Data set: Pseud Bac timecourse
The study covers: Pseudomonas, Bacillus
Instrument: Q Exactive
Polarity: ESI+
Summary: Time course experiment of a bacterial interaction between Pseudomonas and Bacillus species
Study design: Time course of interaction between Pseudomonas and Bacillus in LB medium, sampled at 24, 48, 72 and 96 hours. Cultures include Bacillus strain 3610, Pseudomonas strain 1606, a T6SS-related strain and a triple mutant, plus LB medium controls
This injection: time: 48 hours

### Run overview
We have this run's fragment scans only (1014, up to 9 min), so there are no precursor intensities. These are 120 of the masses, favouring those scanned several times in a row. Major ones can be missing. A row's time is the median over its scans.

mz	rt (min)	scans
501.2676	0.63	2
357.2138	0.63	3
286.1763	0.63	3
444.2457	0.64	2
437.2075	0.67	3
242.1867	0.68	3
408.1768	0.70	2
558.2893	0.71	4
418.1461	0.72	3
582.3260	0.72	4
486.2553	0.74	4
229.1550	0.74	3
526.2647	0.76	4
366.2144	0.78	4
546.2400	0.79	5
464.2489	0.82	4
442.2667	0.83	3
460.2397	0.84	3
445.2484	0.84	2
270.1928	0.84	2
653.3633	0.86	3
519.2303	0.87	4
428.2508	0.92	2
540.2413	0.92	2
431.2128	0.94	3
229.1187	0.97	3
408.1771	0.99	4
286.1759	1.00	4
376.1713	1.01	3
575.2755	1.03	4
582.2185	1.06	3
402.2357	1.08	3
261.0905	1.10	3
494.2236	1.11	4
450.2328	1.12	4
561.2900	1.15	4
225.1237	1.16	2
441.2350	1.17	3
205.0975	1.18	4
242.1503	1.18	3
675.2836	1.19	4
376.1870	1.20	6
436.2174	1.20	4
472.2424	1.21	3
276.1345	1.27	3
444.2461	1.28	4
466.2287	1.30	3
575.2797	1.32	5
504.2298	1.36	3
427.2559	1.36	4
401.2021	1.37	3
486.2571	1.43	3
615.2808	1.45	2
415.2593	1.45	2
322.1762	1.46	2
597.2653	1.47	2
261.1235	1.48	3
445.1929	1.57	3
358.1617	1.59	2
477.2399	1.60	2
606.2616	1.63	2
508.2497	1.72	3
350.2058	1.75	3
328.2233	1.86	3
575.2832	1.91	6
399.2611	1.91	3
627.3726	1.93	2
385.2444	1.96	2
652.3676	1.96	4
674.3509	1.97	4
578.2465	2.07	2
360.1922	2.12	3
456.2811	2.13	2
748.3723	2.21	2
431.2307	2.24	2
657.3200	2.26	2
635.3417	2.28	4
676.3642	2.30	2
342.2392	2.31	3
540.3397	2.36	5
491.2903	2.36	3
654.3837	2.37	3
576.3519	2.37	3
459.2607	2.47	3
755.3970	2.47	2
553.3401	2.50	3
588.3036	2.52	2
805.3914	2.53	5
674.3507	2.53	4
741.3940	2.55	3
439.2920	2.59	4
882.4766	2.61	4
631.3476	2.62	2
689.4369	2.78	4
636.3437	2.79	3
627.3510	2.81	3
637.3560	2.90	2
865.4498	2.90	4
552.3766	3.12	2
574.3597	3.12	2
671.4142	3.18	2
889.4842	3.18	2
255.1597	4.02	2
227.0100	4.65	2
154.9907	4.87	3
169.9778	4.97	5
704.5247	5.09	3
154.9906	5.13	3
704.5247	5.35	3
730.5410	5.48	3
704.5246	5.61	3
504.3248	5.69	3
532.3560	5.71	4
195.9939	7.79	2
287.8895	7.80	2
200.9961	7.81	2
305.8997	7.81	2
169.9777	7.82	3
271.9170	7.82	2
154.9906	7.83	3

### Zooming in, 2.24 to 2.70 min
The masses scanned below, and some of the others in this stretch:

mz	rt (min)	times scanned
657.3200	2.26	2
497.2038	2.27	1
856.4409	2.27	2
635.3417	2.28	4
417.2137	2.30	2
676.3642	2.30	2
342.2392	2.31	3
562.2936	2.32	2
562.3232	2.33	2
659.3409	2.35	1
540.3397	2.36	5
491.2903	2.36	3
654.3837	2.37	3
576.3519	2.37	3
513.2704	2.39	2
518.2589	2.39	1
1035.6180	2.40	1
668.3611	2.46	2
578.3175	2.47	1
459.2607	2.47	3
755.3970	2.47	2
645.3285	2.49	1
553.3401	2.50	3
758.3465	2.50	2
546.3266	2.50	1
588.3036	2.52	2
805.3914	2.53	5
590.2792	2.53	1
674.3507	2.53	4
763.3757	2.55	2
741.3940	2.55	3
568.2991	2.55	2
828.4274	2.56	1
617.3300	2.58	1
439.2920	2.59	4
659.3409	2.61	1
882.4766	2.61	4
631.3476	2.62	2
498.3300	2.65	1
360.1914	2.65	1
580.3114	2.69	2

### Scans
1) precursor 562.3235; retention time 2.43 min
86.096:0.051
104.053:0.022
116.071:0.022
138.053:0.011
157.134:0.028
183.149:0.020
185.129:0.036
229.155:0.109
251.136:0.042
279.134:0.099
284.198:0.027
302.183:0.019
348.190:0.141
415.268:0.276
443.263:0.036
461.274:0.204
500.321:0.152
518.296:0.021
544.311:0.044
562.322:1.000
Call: [M+Na]+ of C26H45N5O7; a weak lead is CCC(C)C(N)C(=O)N1CCCC1C(=O)N1CCCC1C(=O)NC(CC(C)C)C(=O)NC(C(=O)O)C(C)O or something close to it. Likely class: Polypeptides.
Annotated peaks:
562.322 = precursor
544.311 = C26H43N5NaO6+ (loss of H2O)
500.321 = C25H43N5NaO4+ (loss of CH2O3)
443.263 = C22H36N4NaO4+ (loss of C4H9NO3)
279.134 = C14H19N2O4+
229.155 = C11H21N2O3+
185.129 = C9H17N2O2+
183.149 = C10H19N2O+
157.134 = C8H17N2O+
138.053 = C5H9NNaO2+
116.071 = C5H10NO2+
86.096 = C5H12N+
Candidates for C26H45N5O7 [M+Na]+, with the chance of each:
CCC(C)C(N)C(=O)N1CCCC1C(=O)N1CCCC1C(=O)NC(CC(C)C)C(=O)NC(C(=O)O)C(C)O 0.26
CCC(C)C(N)C(=O)N1CCCC1C(=O)N1CCCC1C(=O)NC(C(=O)NC(C(=O)O)C(C)O)C(C)CC (in silico) 0.05
CC(C)CC(N)C(=O)N1CCCC1C(=O)N1CCCC1C(=O)NC(CC(C)C)C(=O)NC(C(=O)O)C(C)O (in silico) 0.03
CCC(C)C(NC(=O)C1CCCN1C(=O)C1CCCN1C(=O)C(N)CC(C)C)C(=O)NC(C(=O)O)C(C)O (in silico) 0.03
other 0.63

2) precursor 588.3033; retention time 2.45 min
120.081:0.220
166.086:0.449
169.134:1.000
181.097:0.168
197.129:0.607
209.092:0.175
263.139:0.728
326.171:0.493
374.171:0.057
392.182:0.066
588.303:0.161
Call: Likely CC(C)C(NC(=O)C1CCCN1)C(=O)NC(CCC(=O)O)C(=O)N1CCCC1C(=O)NC(Cc1ccccc1)C(=O)O or a close isomer (C29H41N5O8, [M+H]+). Likely class: Polypeptides.
Annotated peaks:
588.303 = precursor
392.182 = C19H26N3O6+ (loss of C10H16N2O2)
374.171 = C19H24N3O5+
326.171 = C15H24N3O5+
263.139 = C14H19N2O3+
209.092 = C10H13N2O3+
197.129 = C10H17N2O2+
181.097 = C9H13N2O2+
169.134 = C9H17N2O+
166.086 = C9H12NO2+
120.081 = C8H10N+

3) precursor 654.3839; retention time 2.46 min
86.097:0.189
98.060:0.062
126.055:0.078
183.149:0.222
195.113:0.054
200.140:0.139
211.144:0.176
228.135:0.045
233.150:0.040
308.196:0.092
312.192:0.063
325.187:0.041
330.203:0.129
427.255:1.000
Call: [M+H]+ of C30H51N7O9; a weak lead is CCC(C)C(NC(=O)C(N)CC(N)=O)C(=O)N1CCCC1C(=O)N1CCCC1C(=O)NC(CC(C)C)C(=O)NC(C(=O)O)C(C)O or something close to it. Likely class: Polypeptides.
Annotated peaks:
427.255 = C20H35N4O6+
312.192 = C15H26N3O4+
308.196 = C16H26N3O3+
233.150 = C10H21N2O4+
228.135 = C10H18N3O3+
211.144 = C11H19N2O2+
200.140 = C9H18N3O2+
195.113 = C10H15N2O2+
183.149 = C10H19N2O+
126.055 = C6H8NO2+
98.060 = C5H8NO+
86.097 = C5H12N+

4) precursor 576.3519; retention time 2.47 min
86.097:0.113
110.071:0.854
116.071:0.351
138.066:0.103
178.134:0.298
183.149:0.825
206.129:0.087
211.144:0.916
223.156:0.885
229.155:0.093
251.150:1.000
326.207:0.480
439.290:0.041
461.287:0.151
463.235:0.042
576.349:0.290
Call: Likely formula C28H45N7O6 ([M+H]+, ion C28H46N7O6+). Likely class: Polypeptides.
Annotated peaks:
576.349 = precursor
461.287 = C23H37N6O4+ (loss of C5H9NO2)
229.155 = C11H21N2O3+
223.156 = C11H19N4O+
211.144 = C11H19N2O2+
206.129 = C11H16N3O+
183.149 = C10H19N2O+
178.134 = C10H16N3+
138.066 = C6H8N3O+
116.071 = C5H10NO2+
110.071 = C5H8N3+
86.097 = C5H12N+

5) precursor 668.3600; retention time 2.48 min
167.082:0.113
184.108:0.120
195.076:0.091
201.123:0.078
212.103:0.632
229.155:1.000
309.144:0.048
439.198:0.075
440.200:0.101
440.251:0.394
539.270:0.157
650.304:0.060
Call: Likely formula C30H49N7O10 ([M+H]+, ion C30H50N7O10+). Likely class: Peptidomimetics.
Annotated peaks:
539.270 = C25H39N4O9+ (loss of C5H11N3O)
440.200 = C15H30N5O10+
439.198 = C22H31O9+
309.144 = C15H21N2O5+
229.155 = C11H21N2O3+
212.103 = C9H14N3O3+
201.123 = C9H17N2O3+
195.076 = C9H11N2O3+
184.108 = C8H14N3O2+
167.082 = C8H11N2O2+

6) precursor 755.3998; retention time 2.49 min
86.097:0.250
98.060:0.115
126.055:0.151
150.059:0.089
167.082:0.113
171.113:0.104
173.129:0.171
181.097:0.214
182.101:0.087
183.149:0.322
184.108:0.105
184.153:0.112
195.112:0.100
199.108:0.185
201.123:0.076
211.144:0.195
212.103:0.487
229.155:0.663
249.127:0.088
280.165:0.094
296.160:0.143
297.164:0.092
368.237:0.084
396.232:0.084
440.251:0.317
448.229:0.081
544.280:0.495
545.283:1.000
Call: Likely formula C33H54N8O12 ([M+H]+, ion C33H55N8O12+). This scan alone may not settle the call.
Annotated peaks:
396.232 = C28H30NO+
368.237 = C27H30N+
280.165 = C14H22N3O3+
229.155 = C11H21N2O3+
212.103 = C9H14N3O3+
211.144 = C11H19N2O2+
201.123 = C9H17N2O3+
199.108 = C9H15N2O3+
195.112 = C10H15N2O2+
184.108 = C8H14N3O2+
183.149 = C10H19N2O+
181.097 = C9H13N2O2+
173.129 = C8H17N2O2+
171.113 = C8H15N2O2+
167.082 = C8H11N2O2+
126.055 = C6H8NO2+
98.060 = C5H8NO+
86.097 = C5H12N+

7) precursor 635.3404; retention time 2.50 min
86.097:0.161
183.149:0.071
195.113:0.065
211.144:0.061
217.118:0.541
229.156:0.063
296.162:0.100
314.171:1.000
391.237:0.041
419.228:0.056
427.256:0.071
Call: Likely formula C30H46N6O9 ([M+H]+, ion C30H47N6O9+). Likely class: Polypeptides.
Annotated peaks:
427.256 = C20H35N4O6+
314.171 = C14H24N3O5+
296.162 = C14H22N3O4+
229.156 = C11H21N2O3+
217.118 = C9H17N2O4+
211.144 = C11H19N2O2+
195.113 = C10H15N2O2+
183.149 = C10H19N2O+
86.097 = C5H12N+
Candidates for C30H46N6O9 [M+H]+, with the chance of each:
CC(C)CC(NC(=O)C1CCCN1C(=O)C1CCC(=O)N1)C(=O)N1CCCC1C(=O)N1CCCC1C(=O)NC(C(=O)O)C(C)O (in silico) 0.13
CCC(C)C(NC(=O)C1CCCN1C(=O)C1CCC(=O)N1)C(=O)N1CCCC1C(=O)N1CCCC1C(=O)NC(C(=O)O)C(C)O (in silico) 0.03
other 0.84

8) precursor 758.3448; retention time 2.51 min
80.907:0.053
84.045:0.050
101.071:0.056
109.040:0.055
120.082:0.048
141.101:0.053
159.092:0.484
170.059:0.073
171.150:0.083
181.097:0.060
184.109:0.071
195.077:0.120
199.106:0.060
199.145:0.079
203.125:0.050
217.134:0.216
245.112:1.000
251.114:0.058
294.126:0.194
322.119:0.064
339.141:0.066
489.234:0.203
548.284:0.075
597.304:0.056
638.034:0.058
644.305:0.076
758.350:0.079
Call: Likely formula C34H47N9O11 ([M+H]+, ion C34H48N9O11+). Likely class: Polypeptides. This scan alone may not settle the call.
Annotated peaks:
758.350 = precursor
644.305 = C30H42N7O9+ (loss of C4H6N2O2)
251.114 = C11H15N4O3+
217.134 = C13H17N2O+
203.125 = C6H15N6O2+
199.145 = C10H19N2O2+
195.077 = C9H11N2O3+
184.109 = C8H14N3O2+
181.097 = C9H13N2O2+
171.150 = C9H19N2O+
170.059 = C11H8NO+
159.092 = C10H11N2+
120.082 = C8H10N+
109.040 = C5H5N2O+
101.071 = C4H9N2O+
84.045 = C4H6NO+
Candidates for C34H47N9O11 [M+H]+, with the chance of each:
CC(C)C(NC(=O)C(CCC(N)=O)NC(=O)C(CC(=O)O)NC(=O)C(Cc1c[nH]c2ccccc12)NC(=O)C1CCCN1C(=O)C(N)CC(N)=O)C(=O)O (in silico) 0.18
other 0.82

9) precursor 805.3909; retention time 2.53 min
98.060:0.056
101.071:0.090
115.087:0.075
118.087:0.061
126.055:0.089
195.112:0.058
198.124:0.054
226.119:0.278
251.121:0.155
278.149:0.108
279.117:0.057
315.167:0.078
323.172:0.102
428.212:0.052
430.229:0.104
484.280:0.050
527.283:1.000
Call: Likely formula C37H56N8O10S ([M+H]+, ion C37H57N8O10S+).
Annotated peaks:
278.149 = C14H20N3O3+
226.119 = C10H16N3O3+
198.124 = C9H16N3O2+
195.112 = C10H15N2O2+
126.055 = C6H8NO2+
118.087 = C5H12NO2+
115.087 = C5H11N2O+
101.071 = C4H9N2O+
98.060 = C5H8NO+
Candidates for C37H56N8O10S [M+H]+, with the chance of each:
CSCCC(N)C(=O)NC(Cc1ccccc1)C(=O)N1CCCC1C(=O)N1CCCC1C(=O)NC(CCC(N)=O)C(=O)NC(CO)C(=O)NC(C(=O)O)C(C)C (in silico) 0.19
other 0.81

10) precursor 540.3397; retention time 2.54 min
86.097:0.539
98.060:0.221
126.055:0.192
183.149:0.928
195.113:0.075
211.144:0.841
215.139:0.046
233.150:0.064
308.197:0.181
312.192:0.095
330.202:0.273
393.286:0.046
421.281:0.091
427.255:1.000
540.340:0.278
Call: Appears at about the same time as scan 1, and the two masses fit one molecule, C26H45N5O7, as [M+Na]+ there and [M+H]+ here. That would make the ion C26H46N5O7+.
Annotated peaks:
540.340 = precursor
427.255 = C20H35N4O6+ (loss of C6H11NO)
421.281 = C22H37N4O4+ (loss of C4H9NO3)
330.202 = C15H28N3O5+
312.192 = C15H26N3O4+
308.197 = C16H26N3O3+
233.150 = C10H21N2O4+
215.139 = C10H19N2O3+
211.144 = C11H19N2O2+
195.113 = C10H15N2O2+
183.149 = C10H19N2O+
126.055 = C6H8NO2+
98.060 = C5H8NO+
86.097 = C5H12N+
Candidates for C26H45N5O7 [M+H]+, with the chance of each:
CCC(C)C(N)C(=O)N1CCCC1C(=O)N1CCCC1C(=O)NC(CC(C)C)C(=O)NC(C(=O)O)C(C)O 0.46
CCC(C)C(N)C(=O)N1CCCC1C(=O)N1CCCC1C(=O)NC(C(=O)NC(C(=O)O)C(C)O)C(C)CC (in silico) 0.04
CC(C)CC(N)C(=O)N1CCCC1C(=O)N1CCCC1C(=O)NC(CC(C)C)C(=O)NC(C(=O)O)C(C)O (in silico) 0.03
other 0.47

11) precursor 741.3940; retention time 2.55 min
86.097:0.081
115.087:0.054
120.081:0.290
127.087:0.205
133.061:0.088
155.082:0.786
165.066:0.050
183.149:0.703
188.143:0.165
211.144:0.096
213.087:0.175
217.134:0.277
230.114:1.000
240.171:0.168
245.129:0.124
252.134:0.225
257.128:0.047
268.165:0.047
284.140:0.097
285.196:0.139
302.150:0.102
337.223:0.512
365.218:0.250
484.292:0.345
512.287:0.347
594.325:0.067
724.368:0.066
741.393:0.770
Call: Likely formula C36H52N8O9 ([M+H]+, ion C36H53N8O9+).
Annotated peaks:
741.393 = precursor
724.368 = C36H50N7O9+ (loss of NH3)
594.325 = C27H44N7O8+ (loss of C9H9NO)
302.150 = C16H20N3O3+
285.196 = C18H25N2O+
284.140 = C16H18N3O2+
257.128 = C15H17N2O2+
252.134 = C12H18N3O3+
245.129 = C14H17N2O2+
240.171 = C12H22N3O2+
230.114 = C9H16N3O4+
217.134 = C13H17N2O+
213.087 = C9H13N2O4+
211.144 = C11H19N2O2+
188.143 = C13H18N+
183.149 = C10H19N2O+
165.066 = C8H9N2O2+
155.082 = C7H11N2O2+
133.061 = C4H9N2O3+
127.087 = C6H11N2O+
120.081 = C8H10N+
115.087 = C5H11N2O+
86.097 = C5H12N+
Candidates for C36H52N8O9 [M+H]+, with the chance of each:
CCC(C)C(NC(=O)C1CCCN1C(=O)CNC(=O)C1CCCN1C(=O)C(N)Cc1ccccc1)C(=O)N1CCCC1C(=O)NC(CC(N)=O)C(=O)O 0.47
other 0.53

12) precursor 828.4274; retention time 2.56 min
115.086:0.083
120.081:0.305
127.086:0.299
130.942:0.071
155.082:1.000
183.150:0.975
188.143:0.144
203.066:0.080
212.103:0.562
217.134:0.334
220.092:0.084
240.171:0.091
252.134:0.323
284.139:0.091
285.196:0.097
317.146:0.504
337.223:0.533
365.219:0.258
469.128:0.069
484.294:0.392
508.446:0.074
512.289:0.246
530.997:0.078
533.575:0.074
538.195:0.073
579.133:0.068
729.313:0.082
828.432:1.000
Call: By mass alone: 120.081 C8H10N+, 115.086 C5H11N2O+. Possible markers: 120.081 (phenylalanine immonium). No formula scored well. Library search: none.

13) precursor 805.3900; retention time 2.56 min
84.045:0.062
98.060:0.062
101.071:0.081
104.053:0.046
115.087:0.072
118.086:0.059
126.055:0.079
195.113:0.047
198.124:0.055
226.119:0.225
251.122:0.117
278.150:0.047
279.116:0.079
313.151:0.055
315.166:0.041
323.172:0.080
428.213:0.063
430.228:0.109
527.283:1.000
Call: Likely formula C37H56N8O10S ([M+H]+, ion C37H57N8O10S+).
Annotated peaks:
278.150 = C14H20N3O3+
226.119 = C10H16N3O3+
198.124 = C9H16N3O2+
126.055 = C6H8NO2+
118.086 = C5H12NO2+
115.087 = C5H11N2O+
104.053 = C4H10NS+
101.071 = C4H9N2O+
98.060 = C5H8NO+
84.045 = C4H6NO+
Candidates for C37H56N8O10S [M+H]+, with the chance of each:
CSCCC(N)C(=O)NC(Cc1ccccc1)C(=O)N1CCCC1C(=O)N1CCCC1C(=O)NC(CCC(N)=O)C(=O)NC(CO)C(=O)NC(C(=O)O)C(C)C (in silico) 0.19
other 0.81

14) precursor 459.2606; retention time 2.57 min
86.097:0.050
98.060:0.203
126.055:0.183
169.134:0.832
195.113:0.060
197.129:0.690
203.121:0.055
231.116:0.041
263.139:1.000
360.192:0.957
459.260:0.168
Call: Likely formula C24H34N4O5 ([M+H]+, ion C24H35N4O5+). Likely class: Polypeptides.
Annotated peaks:
459.260 = precursor
360.192 = C19H26N3O4+ (loss of C5H9NO)
263.139 = C14H19N2O3+ (loss of C10H16N2O2)
231.116 = C18H15+
197.129 = C10H17N2O2+
195.113 = C10H15N2O2+
169.134 = C9H17N2O+
126.055 = C6H8NO2+
98.060 = C5H8NO+
86.097 = C5H12N+
Candidates for C24H34N4O5 [M+H]+, with the chance of each:
CC(C)C(N)C(=O)N1CCCC1C(=O)N1CCCC1C(=O)NC(Cc1ccccc1)C(=O)O (in silico) 0.21
other 0.79

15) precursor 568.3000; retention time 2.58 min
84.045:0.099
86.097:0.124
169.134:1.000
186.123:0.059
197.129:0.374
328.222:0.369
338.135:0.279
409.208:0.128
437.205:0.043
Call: Likely formula C26H41N5O9 ([M+H]+, ion C26H42N5O9+). Likely class: Polypeptides.
Annotated peaks:
437.205 = C20H29N4O7+ (loss of C6H13NO2)
409.208 = C19H29N4O6+ (loss of C7H13NO3)
338.135 = C15H20N3O6+
328.222 = C16H30N3O4+
197.129 = C10H17N2O2+
186.123 = C8H16N3O2+
169.134 = C9H17N2O+
86.097 = C5H12N+
84.045 = C4H6NO+
Candidates for C26H41N5O9 [M+H]+, with the chance of each:
CC(C)CC(NC(=O)C(NC(=O)C1CCCN1C(=O)C(CCC(=O)O)NC(=O)C1CCC(=O)N1)C(C)C)C(=O)O (in silico) 0.08
CCC(C)C(NC(=O)C(NC(=O)C1CCCN1C(=O)C(CCC(=O)O)NC(=O)C1CCC(=O)N1)C(C)C)C(=O)O (in silico) 0.03
other 0.89

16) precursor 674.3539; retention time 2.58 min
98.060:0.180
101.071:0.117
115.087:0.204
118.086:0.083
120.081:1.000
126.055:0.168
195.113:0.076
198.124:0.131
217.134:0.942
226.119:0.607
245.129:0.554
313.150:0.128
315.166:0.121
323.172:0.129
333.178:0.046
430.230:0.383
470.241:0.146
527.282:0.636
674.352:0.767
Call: Likely CC(C)C(NC(=O)C(CO)NC(=O)C(CCC(N)=O)NC(=O)C1CCCN1C(=O)C1CCCN1C(=O)C(N)Cc1ccccc1)C(=O)O or a close isomer (C32H47N7O9, [M+H]+). Likely class: Polypeptides.
Annotated peaks:
674.352 = precursor
527.282 = C23H39N6O8+ (loss of C9H9NO)
430.230 = C18H32N5O7+
333.178 = C13H25N4O6+
245.129 = C14H17N2O2+
226.119 = C10H16N3O3+
217.134 = C13H17N2O+
198.124 = C9H16N3O2+
195.113 = C10H15N2O2+
126.055 = C6H8NO2+
120.081 = C8H10N+
118.086 = C5H12NO2+
115.087 = C5H11N2O+
101.071 = C4H9N2O+
98.060 = C5H8NO+

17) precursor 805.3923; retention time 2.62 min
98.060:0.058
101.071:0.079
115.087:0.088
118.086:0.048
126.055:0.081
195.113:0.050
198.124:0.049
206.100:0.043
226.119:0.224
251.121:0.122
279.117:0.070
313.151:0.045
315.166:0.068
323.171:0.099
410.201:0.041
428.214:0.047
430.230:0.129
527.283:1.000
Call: Likely formula C37H56N8O10S ([M+H]+, ion C37H57N8O10S+).
Annotated peaks:
226.119 = C10H16N3O3+
198.124 = C9H16N3O2+
126.055 = C6H8NO2+
118.086 = C5H12NO2+
115.087 = C5H11N2O+
101.071 = C4H9N2O+
98.060 = C5H8NO+
Candidates for C37H56N8O10S [M+H]+, with the chance of each:
CSCCC(N)C(=O)NC(Cc1ccccc1)C(=O)N1CCCC1C(=O)N1CCCC1C(=O)NC(CCC(N)=O)C(=O)NC(CO)C(=O)NC(C(=O)O)C(C)C (in silico) 0.19
other 0.81

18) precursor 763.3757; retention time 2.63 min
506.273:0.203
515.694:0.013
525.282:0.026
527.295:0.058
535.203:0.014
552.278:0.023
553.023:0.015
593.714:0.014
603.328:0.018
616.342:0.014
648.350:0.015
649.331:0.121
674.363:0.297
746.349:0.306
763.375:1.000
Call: Elutes with scan 11, and the two masses fit one molecule, C36H52N8O9, as [M+H]+ there and [M+Na]+ here. So this ion is probably C36H52N8NaO9+.
Annotated peaks:
763.375 = precursor
746.349 = C36H49N7NaO9+ (loss of NH3)
616.342 = C28H47N7NaO7+ (loss of C8H5NO2)

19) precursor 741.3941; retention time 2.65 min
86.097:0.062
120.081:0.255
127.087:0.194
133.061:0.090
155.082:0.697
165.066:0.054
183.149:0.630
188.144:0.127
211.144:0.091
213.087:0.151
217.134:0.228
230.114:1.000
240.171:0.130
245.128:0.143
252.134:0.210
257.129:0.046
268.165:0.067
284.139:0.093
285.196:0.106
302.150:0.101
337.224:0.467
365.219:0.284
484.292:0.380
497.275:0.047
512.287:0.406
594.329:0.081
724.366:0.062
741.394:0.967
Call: Likely formula C36H52N8O9 ([M+H]+, ion C36H53N8O9+).
Annotated peaks:
741.394 = precursor
724.366 = C36H50N7O9+ (loss of NH3)
302.150 = C16H20N3O3+
285.196 = C18H25N2O+
284.139 = C16H18N3O2+
257.129 = C15H17N2O2+
252.134 = C12H18N3O3+
245.128 = C14H17N2O2+
240.171 = C12H22N3O2+
217.134 = C13H17N2O+
213.087 = C9H13N2O4+
211.144 = C11H19N2O2+
188.144 = C13H18N+
183.149 = C10H19N2O+
165.066 = C8H9N2O2+
155.082 = C7H11N2O2+
133.061 = C4H9N2O3+
127.087 = C6H11N2O+
120.081 = C8H10N+
86.097 = C5H12N+
Candidates for C36H52N8O9 [M+H]+, with the chance of each:
CCC(C)C(NC(=O)C1CCCN1C(=O)CNC(=O)C1CCCN1C(=O)C(N)Cc1ccccc1)C(=O)N1CCCC1C(=O)NC(CC(N)=O)C(=O)O 0.47
other 0.53

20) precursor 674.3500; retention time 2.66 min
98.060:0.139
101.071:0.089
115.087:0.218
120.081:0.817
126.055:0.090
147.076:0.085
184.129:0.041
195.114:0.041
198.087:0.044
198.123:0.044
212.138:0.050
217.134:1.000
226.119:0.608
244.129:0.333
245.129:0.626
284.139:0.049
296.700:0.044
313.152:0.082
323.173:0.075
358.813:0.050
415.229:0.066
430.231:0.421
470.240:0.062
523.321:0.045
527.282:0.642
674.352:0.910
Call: Likely CC(C)C(NC(=O)C(CO)NC(=O)C(CCC(N)=O)NC(=O)C1CCCN1C(=O)C1CCCN1C(=O)C(N)Cc1ccccc1)C(=O)O or a close isomer (C32H47N7O9, [M+H]+). Likely class: Polypeptides.
Annotated peaks:
674.352 = precursor
527.282 = C23H39N6O8+ (loss of C9H9NO)
430.231 = C18H32N5O7+
323.173 = C15H23N4O4+
313.152 = C13H21N4O5+
284.139 = C16H18N3O2+
245.129 = C14H17N2O2+
244.129 = C10H18N3O4+
226.119 = C10H16N3O3+
217.134 = C13H17N2O+
198.123 = C9H16N3O2+
198.087 = C8H12N3O3+
195.114 = C10H15N2O2+
147.076 = C5H11N2O3+
126.055 = C6H8NO2+
120.081 = C8H10N+
115.087 = C5H11N2O+
101.071 = C4H9N2O+
98.060 = C5H8NO+

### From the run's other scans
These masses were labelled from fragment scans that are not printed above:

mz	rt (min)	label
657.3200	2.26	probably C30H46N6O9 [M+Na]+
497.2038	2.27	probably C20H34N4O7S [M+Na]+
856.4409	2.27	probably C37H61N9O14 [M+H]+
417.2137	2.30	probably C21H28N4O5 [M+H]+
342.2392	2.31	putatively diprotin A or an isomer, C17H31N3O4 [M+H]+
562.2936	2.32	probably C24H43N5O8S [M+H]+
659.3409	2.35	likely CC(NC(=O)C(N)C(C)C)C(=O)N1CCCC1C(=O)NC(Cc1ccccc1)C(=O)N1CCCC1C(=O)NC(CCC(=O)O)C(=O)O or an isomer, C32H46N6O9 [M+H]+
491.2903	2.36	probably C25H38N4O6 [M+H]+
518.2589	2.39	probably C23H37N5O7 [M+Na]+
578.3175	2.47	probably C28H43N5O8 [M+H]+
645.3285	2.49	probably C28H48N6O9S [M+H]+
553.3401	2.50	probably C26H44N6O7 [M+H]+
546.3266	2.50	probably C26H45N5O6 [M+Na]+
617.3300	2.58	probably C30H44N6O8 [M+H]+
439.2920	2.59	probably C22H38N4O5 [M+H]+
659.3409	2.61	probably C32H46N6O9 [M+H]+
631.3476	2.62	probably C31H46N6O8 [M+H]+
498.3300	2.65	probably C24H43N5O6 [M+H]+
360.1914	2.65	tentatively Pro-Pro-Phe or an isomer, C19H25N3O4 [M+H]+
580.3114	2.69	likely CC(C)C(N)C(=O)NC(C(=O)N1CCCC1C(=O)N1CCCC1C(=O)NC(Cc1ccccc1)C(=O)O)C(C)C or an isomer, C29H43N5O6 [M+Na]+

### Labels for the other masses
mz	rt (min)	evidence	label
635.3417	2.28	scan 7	probably C30H46N6O9 [M+H]+
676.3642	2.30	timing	probably [M+Na]+ of the molecule that gives 654.3837 (C30H51N7O9)
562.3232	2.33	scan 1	tentatively CCC(C)C(N)C(=O)N1CCCC1C(=O)N1CCCC1C(=O)NC(CC(C)C)C(=O)NC(C(=O)O)C(C)O or an isomer, C26H45N5O7 [M+Na]+
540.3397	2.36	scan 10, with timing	probably [M+H]+ of the molecule that gives 562.3232 (C26H45N5O7)
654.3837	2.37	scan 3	tentatively CCC(C)C(NC(=O)C(N)CC(N)=O)C(=O)N1CCCC1C(=O)N1CCCC1C(=O)NC(CC(C)C)C(=O)NC(C(=O)O)C(C)O or an isomer, C30H51N7O9 [M+H]+
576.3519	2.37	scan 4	probably C28H45N7O6 [M+H]+
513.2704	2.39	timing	probably [M+Na]+ of the molecule that gives 491.2903 (C25H38N4O6)
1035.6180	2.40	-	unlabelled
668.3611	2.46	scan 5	probably C30H49N7O10 [M+H]+
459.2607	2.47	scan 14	probably C24H34N4O5 [M+H]+
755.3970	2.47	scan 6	probably C33H54N8O12 [M+H]+
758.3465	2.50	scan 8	probably C34H47N9O11 [M+H]+
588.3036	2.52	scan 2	likely CC(C)C(NC(=O)C1CCCN1)C(=O)NC(CCC(=O)O)C(=O)N1CCCC1C(=O)NC(Cc1ccccc1)C(=O)O or an isomer, C29H41N5O8 [M+H]+
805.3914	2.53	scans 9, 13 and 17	probably C37H56N8O10S [M+H]+
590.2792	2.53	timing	probably [M+Na]+ of the molecule that gives 568.2991 (C26H41N5O9)
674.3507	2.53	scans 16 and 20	likely CC(C)C(NC(=O)C(CO)NC(=O)C(CCC(N)=O)NC(=O)C1CCCN1C(=O)C1CCCN1C(=O)C(N)Cc1ccccc1)C(=O)O or an isomer, C32H47N7O9 [M+H]+
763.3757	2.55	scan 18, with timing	probably [M+Na]+ of the molecule that gives 741.3940 (C36H52N8O9)
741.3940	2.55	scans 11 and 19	probably C36H52N8O9 [M+H]+
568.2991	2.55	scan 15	probably C26H41N5O9 [M+H]+
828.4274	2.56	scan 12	unlabelled
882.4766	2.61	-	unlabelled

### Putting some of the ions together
- At 2.33 min, 2 masses probably come from one molecule, tentatively CCC(C)C(N)C(=O)N1CCCC1C(=O)N1CCCC1C(=O)NC(CC(C)C)C(=O)NC(C(=O)O)C(C)O or an isomer (C26H45N5O7): 562.3232 [M+Na]+ and 540.3397 [M+H]+.
- At 2.36 min, 2 masses probably come from one molecule, C25H38N4O6: 491.2903 [M+H]+ and 513.2704 [M+Na]+.
- At 2.37 min, 2 masses probably come from one molecule, tentatively CCC(C)C(NC(=O)C(N)CC(N)=O)C(=O)N1CCCC1C(=O)N1CCCC1C(=O)NC(CC(C)C)C(=O)NC(C(=O)O)C(C)O or an isomer (C30H51N7O9): 654.3837 [M+H]+ and 676.3642 [M+Na]+.
- At 2.55 min, 2 masses probably come from one molecule, C36H52N8O9: 741.3940 [M+H]+ and 763.3757 [M+Na]+.
- At 2.55 min, 2 masses probably come from one molecule, C26H41N5O9: 568.2991 [M+H]+ and 590.2792 [M+Na]+.